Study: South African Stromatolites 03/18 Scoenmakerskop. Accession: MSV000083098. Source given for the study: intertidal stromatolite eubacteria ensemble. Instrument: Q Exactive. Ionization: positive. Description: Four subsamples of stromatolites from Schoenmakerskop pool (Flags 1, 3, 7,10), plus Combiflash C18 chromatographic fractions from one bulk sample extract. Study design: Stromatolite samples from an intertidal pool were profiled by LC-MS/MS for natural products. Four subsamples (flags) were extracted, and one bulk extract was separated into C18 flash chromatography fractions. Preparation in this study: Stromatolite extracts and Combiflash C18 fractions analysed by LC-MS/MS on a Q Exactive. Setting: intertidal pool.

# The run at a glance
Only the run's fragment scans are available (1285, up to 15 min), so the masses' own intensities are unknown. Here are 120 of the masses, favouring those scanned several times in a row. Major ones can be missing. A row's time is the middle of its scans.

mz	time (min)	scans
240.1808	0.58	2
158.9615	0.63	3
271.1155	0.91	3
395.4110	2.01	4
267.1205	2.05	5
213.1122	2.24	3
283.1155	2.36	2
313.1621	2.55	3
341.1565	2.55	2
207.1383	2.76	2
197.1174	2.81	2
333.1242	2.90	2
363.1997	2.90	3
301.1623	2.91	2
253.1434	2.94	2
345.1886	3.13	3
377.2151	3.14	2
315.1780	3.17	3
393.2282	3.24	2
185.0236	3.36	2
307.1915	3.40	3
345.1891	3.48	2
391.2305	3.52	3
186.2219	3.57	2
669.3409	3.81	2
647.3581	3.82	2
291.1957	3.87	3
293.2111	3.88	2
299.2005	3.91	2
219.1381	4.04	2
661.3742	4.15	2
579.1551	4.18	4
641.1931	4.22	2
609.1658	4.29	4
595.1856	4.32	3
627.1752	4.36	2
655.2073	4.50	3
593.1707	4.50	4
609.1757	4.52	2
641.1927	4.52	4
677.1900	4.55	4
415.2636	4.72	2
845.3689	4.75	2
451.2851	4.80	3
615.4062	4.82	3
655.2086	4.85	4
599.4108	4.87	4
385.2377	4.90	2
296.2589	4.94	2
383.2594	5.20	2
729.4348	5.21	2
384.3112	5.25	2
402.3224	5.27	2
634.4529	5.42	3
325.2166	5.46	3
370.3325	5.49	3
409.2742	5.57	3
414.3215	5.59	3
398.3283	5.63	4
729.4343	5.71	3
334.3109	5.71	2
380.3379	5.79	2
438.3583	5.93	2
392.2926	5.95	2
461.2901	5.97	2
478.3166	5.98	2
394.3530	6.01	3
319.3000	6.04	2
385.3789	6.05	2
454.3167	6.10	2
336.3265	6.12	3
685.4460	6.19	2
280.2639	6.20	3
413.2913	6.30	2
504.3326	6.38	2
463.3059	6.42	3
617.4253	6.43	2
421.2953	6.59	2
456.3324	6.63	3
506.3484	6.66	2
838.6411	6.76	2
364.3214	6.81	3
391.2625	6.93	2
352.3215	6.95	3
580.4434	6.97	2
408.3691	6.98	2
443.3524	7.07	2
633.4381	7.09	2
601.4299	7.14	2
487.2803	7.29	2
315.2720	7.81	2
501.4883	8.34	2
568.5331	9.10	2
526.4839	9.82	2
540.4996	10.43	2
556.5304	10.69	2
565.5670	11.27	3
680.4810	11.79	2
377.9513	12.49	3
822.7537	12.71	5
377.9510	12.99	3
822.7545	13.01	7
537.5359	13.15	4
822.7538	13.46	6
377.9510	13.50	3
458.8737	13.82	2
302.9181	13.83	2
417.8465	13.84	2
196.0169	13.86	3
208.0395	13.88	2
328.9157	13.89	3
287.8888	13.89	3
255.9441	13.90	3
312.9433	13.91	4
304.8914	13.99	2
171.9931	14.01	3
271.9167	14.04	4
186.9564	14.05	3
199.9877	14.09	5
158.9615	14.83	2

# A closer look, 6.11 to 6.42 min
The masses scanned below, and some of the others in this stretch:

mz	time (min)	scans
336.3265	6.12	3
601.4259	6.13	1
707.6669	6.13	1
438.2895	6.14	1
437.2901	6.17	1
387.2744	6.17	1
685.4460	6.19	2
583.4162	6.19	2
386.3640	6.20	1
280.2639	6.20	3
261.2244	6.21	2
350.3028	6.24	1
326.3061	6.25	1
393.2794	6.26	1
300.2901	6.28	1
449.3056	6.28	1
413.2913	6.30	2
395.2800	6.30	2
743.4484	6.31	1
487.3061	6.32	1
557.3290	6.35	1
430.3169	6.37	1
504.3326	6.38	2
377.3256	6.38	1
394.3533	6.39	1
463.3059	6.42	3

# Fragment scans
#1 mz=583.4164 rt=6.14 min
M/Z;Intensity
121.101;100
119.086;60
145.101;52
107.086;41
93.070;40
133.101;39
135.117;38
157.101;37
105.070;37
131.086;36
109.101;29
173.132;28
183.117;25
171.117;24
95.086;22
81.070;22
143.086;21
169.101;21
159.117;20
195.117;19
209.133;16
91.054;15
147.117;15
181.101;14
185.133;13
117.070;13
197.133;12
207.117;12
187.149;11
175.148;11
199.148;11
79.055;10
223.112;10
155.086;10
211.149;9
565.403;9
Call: Ion C40H55O3+, likely [M+H]+ of C40H54O3; structure open. Estimated probability 0.81.
Fragment ions:
- 79.055: C6H7+
- 81.070: C6H9+
- 91.054: C7H7+
- 93.070: C7H9+
- 95.086: C7H11+
- 105.070: C8H9+
- 107.086: C8H11+
- 109.101: C8H13+
- 117.070: C9H9+
- 119.086: C9H11+
- 121.101: C9H13+
- 131.086: C10H11+
- 133.101: C10H13+
- 135.117: C10H15+
- 143.086: C11H11+
- 145.101: C11H13+
- 147.117: C11H15+
- 155.086: C12H11+
- 157.101: C12H13+
- 159.117: C12H15+
- 169.101: C13H13+
- 171.117: C13H15+
- 173.132: C13H17+
- 175.148: C13H19+
- 181.101: C14H13+
- 183.117: C14H15+
- 185.133: C14H17+
- 187.149: C14H19+
- 195.117: C15H15+
- 197.133: C15H17+
- 199.148: C15H19+
- 207.117: C16H15+
- 209.133: C16H17+
- 211.149: C16H19+
- 223.112: C16H15O+
- 565.403: C40H53O2+

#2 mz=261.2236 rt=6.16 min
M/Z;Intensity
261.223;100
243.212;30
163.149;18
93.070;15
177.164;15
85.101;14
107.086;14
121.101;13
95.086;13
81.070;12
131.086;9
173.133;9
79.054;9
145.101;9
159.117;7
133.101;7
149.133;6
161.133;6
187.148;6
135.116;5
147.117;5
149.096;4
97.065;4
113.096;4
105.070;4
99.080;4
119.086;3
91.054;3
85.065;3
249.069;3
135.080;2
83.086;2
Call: Low-mass fragments fit 173.133 C13H17+, 163.149 C12H19+, 149.096 C10H13O+, 147.117 C11H15+, 107.086 C8H11+, 97.065 C6H9O+, 85.101 C6H13+, 81.070 C6H9+.

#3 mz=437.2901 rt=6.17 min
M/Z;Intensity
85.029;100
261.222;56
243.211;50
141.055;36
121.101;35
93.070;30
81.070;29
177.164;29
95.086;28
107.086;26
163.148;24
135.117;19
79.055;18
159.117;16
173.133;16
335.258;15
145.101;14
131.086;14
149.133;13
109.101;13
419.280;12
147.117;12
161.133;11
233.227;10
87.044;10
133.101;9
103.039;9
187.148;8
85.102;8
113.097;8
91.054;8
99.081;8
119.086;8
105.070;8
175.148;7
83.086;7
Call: Composition C25H41O6+; not identified further. Estimated probability 1.00.
Fragment ions:
- 79.055: C6H7+
- 81.070: C6H9+
- 83.086: C6H11+
- 85.029: C4H5O2+
- 85.102: C6H13+
- 87.044: C4H7O2+
- 91.054: C7H7+
- 93.070: C7H9+
- 95.086: C7H11+
- 99.081: C6H11O+
- 103.039: C4H7O3+
- 105.070: C8H9+
- 107.086: C8H11+
- 109.101: C8H13+
- 113.097: C7H13O+
- 119.086: C9H11+
- 121.101: C9H13+
- 131.086: C10H11+
- 133.101: C10H13+
- 135.117: C10H15+
- 141.055: C7H9O3+
- 145.101: C11H13+
- 147.117: C11H15+
- 149.133: C11H17+
- 159.117: C12H15+
- 161.133: C12H17+
- 163.148: C12H19+
- 173.133: C13H17+
- 175.148: C13H19+
- 177.164: C13H21+
- 187.148: C14H19+
- 233.227: C17H29+
- 243.211: C18H27+
- 261.222: C18H29O+
- 335.258: C21H35O3+
- 419.280: C25H39O5+

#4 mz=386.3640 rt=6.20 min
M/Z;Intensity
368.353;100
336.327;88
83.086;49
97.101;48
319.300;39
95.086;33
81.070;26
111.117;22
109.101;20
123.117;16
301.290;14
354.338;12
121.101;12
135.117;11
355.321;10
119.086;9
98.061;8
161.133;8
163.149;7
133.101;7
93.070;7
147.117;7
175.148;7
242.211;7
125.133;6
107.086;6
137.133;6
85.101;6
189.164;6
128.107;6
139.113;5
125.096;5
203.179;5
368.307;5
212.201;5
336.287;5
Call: Ion C23H48NO3+, likely [M+H]+ of C23H47NO3; structure open. Estimated probability 0.88. Likely class: Fatty Acyls.
Fragment ions:
- 81.070: C6H9+
- 83.086: C6H11+
- 85.101: C6H13+
- 93.070: C7H9+
- 95.086: C7H11+
- 97.101: C7H13+
- 98.061: C5H8NO+
- 107.086: C8H11+
- 109.101: C8H13+
- 111.117: C8H15+
- 119.086: C9H11+
- 121.101: C9H13+
- 123.117: C9H15+
- 125.096: C8H13O+
- 125.133: C9H17+
- 128.107: C7H14NO+
- 133.101: C10H13+
- 135.117: C10H15+
- 137.133: C10H17+
- 139.113: C9H15O+
- 147.117: C11H15+
- 161.133: C12H17+
- 163.149: C12H19+
- 175.148: C13H19+
- 189.164: C14H21+
- 203.179: C15H23+
- 212.201: C13H26NO+
- 242.211: C14H28NO2+
- 301.290: C22H37+
- 319.300: C22H39O+
- 336.327: C22H42NO+
- 354.338: C22H44NO2+
- 355.321: C22H43O3+
- 368.353: C23H46NO2+

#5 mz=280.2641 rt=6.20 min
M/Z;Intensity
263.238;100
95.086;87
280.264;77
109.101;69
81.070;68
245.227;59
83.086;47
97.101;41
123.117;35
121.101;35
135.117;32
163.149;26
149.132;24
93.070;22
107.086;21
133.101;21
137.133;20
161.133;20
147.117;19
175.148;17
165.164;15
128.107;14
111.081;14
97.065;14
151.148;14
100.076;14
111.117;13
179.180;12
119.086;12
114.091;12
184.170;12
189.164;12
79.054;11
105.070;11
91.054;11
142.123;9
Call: Probably FA 18:2 amide, C18H33NO, as [M+H]+. Estimated probability 0.79.
Fragment ions:
- 79.054: C6H7+
- 81.070: C6H9+
- 83.086: C6H11+
- 91.054: C7H7+
- 93.070: C7H9+
- 95.086: C7H11+
- 97.065: C6H9O+
- 97.101: C7H13+
- 100.076: C5H10NO+
- 105.070: C8H9+
- 107.086: C8H11+
- 109.101: C8H13+
- 111.081: C7H11O+
- 111.117: C8H15+
- 114.091: C6H12NO+
- 119.086: C9H11+
- 121.101: C9H13+
- 123.117: C9H15+
- 128.107: C7H14NO+
- 133.101: C10H13+
- 135.117: C10H15+
- 137.133: C10H17+
- 142.123: C8H16NO+
- 147.117: C11H15+
- 149.132: C11H17+
- 151.148: C11H19+
- 163.149: C12H19+
- 165.164: C12H21+
- 179.180: C13H23+
- 184.170: C11H22NO+
- 245.227: C18H29+
- 263.238: C18H31O+
- 280.264: C18H34NO+ precursor

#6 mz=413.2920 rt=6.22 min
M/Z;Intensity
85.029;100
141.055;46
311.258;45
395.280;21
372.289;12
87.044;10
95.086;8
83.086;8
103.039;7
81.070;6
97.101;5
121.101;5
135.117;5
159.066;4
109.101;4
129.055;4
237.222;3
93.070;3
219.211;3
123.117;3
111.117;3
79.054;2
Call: Best ion formula, uncertain: C23H41O6+.
Fragment ions:
- 81.070: C6H9+
- 83.086: C6H11+
- 85.029: C4H5O2+
- 87.044: C4H7O2+
- 95.086: C7H11+
- 97.101: C7H13+
- 103.039: C4H7O3+
- 121.101: C9H13+
- 135.117: C10H15+
- 141.055: C7H9O3+
- 159.066: C7H11O4+
- 311.258: C19H35O3+
- 395.280: C23H39O5+

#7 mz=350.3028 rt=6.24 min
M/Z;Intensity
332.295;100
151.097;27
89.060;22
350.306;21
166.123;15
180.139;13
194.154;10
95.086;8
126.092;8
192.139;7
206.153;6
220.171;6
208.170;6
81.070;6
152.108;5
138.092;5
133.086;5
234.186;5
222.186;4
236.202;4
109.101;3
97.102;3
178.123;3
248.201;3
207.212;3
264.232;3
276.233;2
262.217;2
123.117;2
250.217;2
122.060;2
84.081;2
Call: Composition C20H41NNaO2+; not identified further. Another ion of the same compound would help confirm this.

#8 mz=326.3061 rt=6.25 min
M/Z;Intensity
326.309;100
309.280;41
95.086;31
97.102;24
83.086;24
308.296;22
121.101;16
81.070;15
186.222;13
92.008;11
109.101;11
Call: A weak lead: NAE 18:1, C20H39NO2, [M+H]+. Estimated probability 0.51.
Fragment ions:
- 81.070: C6H9+
- 83.086: C6H11+
- 95.086: C7H11+
- 97.102: C7H13+
- 109.101: C8H13+
- 121.101: C9H13+
- 186.222: C12H28N+
- 308.296: C20H38NO+
- 309.280: C20H37O2+
- 326.309: C20H40NO2+ precursor

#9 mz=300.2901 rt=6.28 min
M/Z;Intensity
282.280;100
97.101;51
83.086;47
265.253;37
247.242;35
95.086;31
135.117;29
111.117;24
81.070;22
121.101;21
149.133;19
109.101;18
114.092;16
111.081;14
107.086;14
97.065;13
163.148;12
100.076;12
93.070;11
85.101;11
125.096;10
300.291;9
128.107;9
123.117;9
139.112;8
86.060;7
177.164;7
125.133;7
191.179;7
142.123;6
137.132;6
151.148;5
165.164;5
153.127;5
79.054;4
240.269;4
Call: Composition C18H38NO2+; not identified further. Estimated probability 1.00.
Fragment ions:
- 79.054: C6H7+
- 81.070: C6H9+
- 83.086: C6H11+
- 85.101: C6H13+
- 86.060: C4H8NO+
- 93.070: C7H9+
- 95.086: C7H11+
- 97.065: C6H9O+
- 97.101: C7H13+
- 100.076: C5H10NO+
- 107.086: C8H11+
- 109.101: C8H13+
- 111.081: C7H11O+
- 111.117: C8H15+
- 114.092: C6H12NO+
- 121.101: C9H13+
- 123.117: C9H15+
- 125.096: C8H13O+
- 125.133: C9H17+
- 128.107: C7H14NO+
- 135.117: C10H15+
- 137.132: C10H17+
- 139.112: C9H15O+
- 142.123: C8H16NO+
- 149.133: C11H17+
- 151.148: C11H19+
- 153.127: C10H17O+
- 163.148: C12H19+
- 240.269: C16H34N+
- 247.242: C18H31+
- 265.253: C18H33O+
- 282.280: C18H36NO+
- 300.291: C18H38NO2+ precursor

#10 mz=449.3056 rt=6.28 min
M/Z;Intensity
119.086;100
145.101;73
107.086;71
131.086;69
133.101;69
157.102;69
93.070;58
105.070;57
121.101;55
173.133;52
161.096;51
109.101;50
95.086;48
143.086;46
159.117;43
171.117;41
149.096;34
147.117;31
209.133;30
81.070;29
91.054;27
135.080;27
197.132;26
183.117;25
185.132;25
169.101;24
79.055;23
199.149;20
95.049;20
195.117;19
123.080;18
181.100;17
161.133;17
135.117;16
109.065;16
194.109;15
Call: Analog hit: cholic acid | CC(CCC(=O)O)C1CCC2C3C(O)CC4CC(O)CCC4(C)C3CC(O)C12C | [M+H-2H2O]+ | delta +76.0313 | +C6H4. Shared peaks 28, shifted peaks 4. Ion formula C30H41O3+. Treat the relationship as a lead only.
Fragment ions:
- 79.055: C6H7+
- 81.070: C6H9+
- 91.054: C7H7+
- 93.070: C7H9+
- 95.086: C7H11+
- 105.070: C8H9+
- 107.086: C8H11+
- 109.065: C7H9O+
- 109.101: C8H13+
- 119.086: C9H11+
- 121.101: C9H13+
- 131.086: C10H11+
- 133.101: C10H13+
- 135.117: C10H15+
- 143.086: C11H11+
- 145.101: C11H13+
- 147.117: C11H15+
- 157.102: C12H13+
- 159.117: C12H15+
- 161.096: C11H13O+
- 161.133: C12H17+
- 169.101: C13H13+
- 171.117: C13H15+
- 173.133: C13H17+
- 181.100: C14H13+
- 183.117: C14H15+
- 185.132: C14H17+
- 195.117: C15H15+
- 197.132: C15H17+
- 199.149: C15H19+
- 209.133: C16H17+

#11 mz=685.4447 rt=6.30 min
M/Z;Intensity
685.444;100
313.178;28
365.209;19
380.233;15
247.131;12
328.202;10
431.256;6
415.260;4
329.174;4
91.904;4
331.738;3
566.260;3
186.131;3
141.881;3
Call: Formula candidates: C42H62NaO6+, score 0.09.

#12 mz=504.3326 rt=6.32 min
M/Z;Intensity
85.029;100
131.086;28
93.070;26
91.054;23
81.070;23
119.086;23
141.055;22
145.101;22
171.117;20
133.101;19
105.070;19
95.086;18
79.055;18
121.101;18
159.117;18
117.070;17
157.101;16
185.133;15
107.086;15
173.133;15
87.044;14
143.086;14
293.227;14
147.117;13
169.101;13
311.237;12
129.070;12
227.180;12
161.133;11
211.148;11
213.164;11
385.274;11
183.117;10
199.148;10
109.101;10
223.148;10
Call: Composition C29H46NO6+; not identified further. Estimated probability 0.93.
Fragment ions:
- 79.055: C6H7+
- 81.070: C6H9+
- 85.029: C4H5O2+
- 87.044: C4H7O2+
- 91.054: C7H7+
- 93.070: C7H9+
- 95.086: C7H11+
- 105.070: C8H9+
- 107.086: C8H11+
- 109.101: C8H13+
- 117.070: C9H9+
- 119.086: C9H11+
- 121.101: C9H13+
- 129.070: C10H9+
- 131.086: C10H11+
- 133.101: C10H13+
- 141.055: C7H9O3+
- 143.086: C11H11+
- 145.101: C11H13+
- 147.117: C11H15+
- 157.101: C12H13+
- 159.117: C12H15+
- 161.133: C12H17+
- 169.101: C13H13+
- 171.117: C13H15+
- 173.133: C13H17+
- 183.117: C14H15+
- 185.133: C14H17+
- 199.148: C15H19+
- 211.148: C16H19+
- 213.164: C16H21+
- 223.148: C17H19+
- 227.180: C17H23+
- 293.227: C22H29+
- 311.237: C22H31O+
- 385.274: C25H37O3+

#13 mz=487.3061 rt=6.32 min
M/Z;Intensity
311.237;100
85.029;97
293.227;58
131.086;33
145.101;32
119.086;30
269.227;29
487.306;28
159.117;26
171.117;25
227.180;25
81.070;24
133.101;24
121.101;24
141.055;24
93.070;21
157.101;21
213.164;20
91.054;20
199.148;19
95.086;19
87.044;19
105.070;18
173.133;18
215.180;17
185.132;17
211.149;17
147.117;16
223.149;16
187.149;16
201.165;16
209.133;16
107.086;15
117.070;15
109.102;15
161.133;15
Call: Composition C29H43O6+; not identified further. Estimated probability 0.99.
Fragment ions:
- 81.070: C6H9+
- 85.029: C4H5O2+
- 87.044: C4H7O2+
- 91.054: C7H7+
- 93.070: C7H9+
- 95.086: C7H11+
- 105.070: C8H9+
- 107.086: C8H11+
- 109.102: C8H13+
- 117.070: C9H9+
- 119.086: C9H11+
- 121.101: C9H13+
- 131.086: C10H11+
- 133.101: C10H13+
- 141.055: C7H9O3+
- 145.101: C11H13+
- 147.117: C11H15+
- 157.101: C12H13+
- 159.117: C12H15+
- 161.133: C12H17+
- 171.117: C13H15+
- 173.133: C13H17+
- 185.132: C14H17+
- 187.149: C14H19+
- 199.148: C15H19+
- 201.165: C15H21+
- 209.133: C16H17+
- 211.149: C16H19+
- 213.164: C16H21+
- 215.180: C16H23+
- 223.149: C17H19+
- 227.180: C17H23+
- 269.227: C20H29+
- 293.227: C22H29+
- 311.237: C22H31O+
- 487.306: C29H43O6+ precursor

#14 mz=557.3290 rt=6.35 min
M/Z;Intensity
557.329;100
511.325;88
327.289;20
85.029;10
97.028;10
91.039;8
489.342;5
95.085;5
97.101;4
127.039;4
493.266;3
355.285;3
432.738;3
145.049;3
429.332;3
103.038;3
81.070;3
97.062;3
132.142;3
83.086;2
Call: Precursor loses CH2O2 to 511.325. Low-mass fragments fit 97.028 C5H5O2+, 95.085 C7H11+, 91.039 C3H7O3+, 85.029 C4H5O2+.

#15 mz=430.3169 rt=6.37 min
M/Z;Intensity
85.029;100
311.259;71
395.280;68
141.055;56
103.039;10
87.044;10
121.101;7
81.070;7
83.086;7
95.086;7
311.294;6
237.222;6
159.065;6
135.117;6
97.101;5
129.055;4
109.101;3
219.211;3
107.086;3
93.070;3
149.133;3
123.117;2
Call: Best ion formula, uncertain: C23H44NO6+.
Fragment ions:
- 81.070: C6H9+
- 83.086: C6H11+
- 85.029: C4H5O2+
- 87.044: C4H7O2+
- 95.086: C7H11+
- 97.101: C7H13+
- 103.039: C4H7O3+
- 121.101: C9H13+
- 129.055: C6H9O3+
- 135.117: C10H15+
- 141.055: C7H9O3+
- 159.065: C7H11O4+
- 237.222: C16H29O+
- 311.259: C19H35O3+
- 311.294: C20H39O2+
- 395.280: C23H39O5+

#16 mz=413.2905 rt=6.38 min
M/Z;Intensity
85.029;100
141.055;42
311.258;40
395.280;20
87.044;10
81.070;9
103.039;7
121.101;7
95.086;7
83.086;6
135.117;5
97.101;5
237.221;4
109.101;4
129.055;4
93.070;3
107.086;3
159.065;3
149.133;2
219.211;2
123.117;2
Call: Best ion formula, uncertain: C23H41O6+.
Fragment ions:
- 81.070: C6H9+
- 83.086: C6H11+
- 85.029: C4H5O2+
- 87.044: C4H7O2+
- 95.086: C7H11+
- 97.101: C7H13+
- 103.039: C4H7O3+
- 121.101: C9H13+
- 135.117: C10H15+
- 141.055: C7H9O3+
- 311.258: C19H35O3+
- 395.280: C23H39O5+

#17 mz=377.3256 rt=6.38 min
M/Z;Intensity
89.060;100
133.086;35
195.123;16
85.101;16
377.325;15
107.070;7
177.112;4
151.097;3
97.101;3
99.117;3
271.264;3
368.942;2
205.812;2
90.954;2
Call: Ion C21H45O5+, likely [M+H]+ of C21H44O5; structure open. Estimated probability 0.98.
Fragment ions:
- 85.101: C6H13+
- 107.070: C4H11O3+
- 195.123: C8H19O5+
- 377.325: C21H45O5+ precursor
Ranked candidates for C21H44O5 [M+H]+:
- 0.43 2-[2-[2-(2-tridecoxyethoxy)ethoxy]ethoxy]ethanol, CCCCCCCCCCCCCOCCOCCOCCOCCO
- 0.05 2-[2-[2-[2-(11-methyldodecoxy)ethoxy]ethoxy]ethoxy]ethanol, CC(C)CCCCCCCCCCOCCOCCOCCOCCO
- 0.52 none of these

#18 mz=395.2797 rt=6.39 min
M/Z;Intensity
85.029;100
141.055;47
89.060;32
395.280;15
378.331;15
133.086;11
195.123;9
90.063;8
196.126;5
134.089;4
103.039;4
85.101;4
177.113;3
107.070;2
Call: Composition C23H39O5+; not identified further. Estimated probability 0.90.
Fragment ions:
- 85.029: C4H5O2+
- 141.055: C7H9O3+
- 195.123: C8H19O5+
- 395.280: C23H39O5+ precursor

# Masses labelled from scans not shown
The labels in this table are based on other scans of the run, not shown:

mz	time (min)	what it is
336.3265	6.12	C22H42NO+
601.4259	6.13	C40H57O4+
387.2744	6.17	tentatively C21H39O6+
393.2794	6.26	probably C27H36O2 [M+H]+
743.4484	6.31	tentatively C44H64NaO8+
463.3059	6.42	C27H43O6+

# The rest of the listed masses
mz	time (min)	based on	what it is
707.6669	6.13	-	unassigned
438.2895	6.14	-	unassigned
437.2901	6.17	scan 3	C25H41O6+
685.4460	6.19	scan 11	unassigned
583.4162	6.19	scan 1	probably C40H54O3 [M+H]+
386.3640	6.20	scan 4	probably C23H47NO3 [M+H]+
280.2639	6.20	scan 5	likely FA 18:2 amide, C18H33NO [M+H]+
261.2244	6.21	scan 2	unassigned
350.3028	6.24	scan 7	probably C20H41NNaO2+
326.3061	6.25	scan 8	tentatively NAE 18:1, C20H39NO2 [M+H]+
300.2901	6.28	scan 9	C18H38NO2+
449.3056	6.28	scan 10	C30H41O3+
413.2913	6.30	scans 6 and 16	tentatively C23H41O6+
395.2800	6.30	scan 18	C23H39O5+
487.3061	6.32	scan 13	C29H43O6+
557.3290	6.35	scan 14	unassigned
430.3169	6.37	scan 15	tentatively C23H44NO6+
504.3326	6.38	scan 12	C29H46NO6+
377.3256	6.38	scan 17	probably C21H44O5 [M+H]+
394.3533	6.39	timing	probably [M+NH4]+ of the molecule that gives 377.3256 (C21H44O5)

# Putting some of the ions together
- At 6.38 min, 2 masses probably come from one molecule, C21H44O5: 377.3256 [M+H]+ and 394.3533 [M+NH4]+.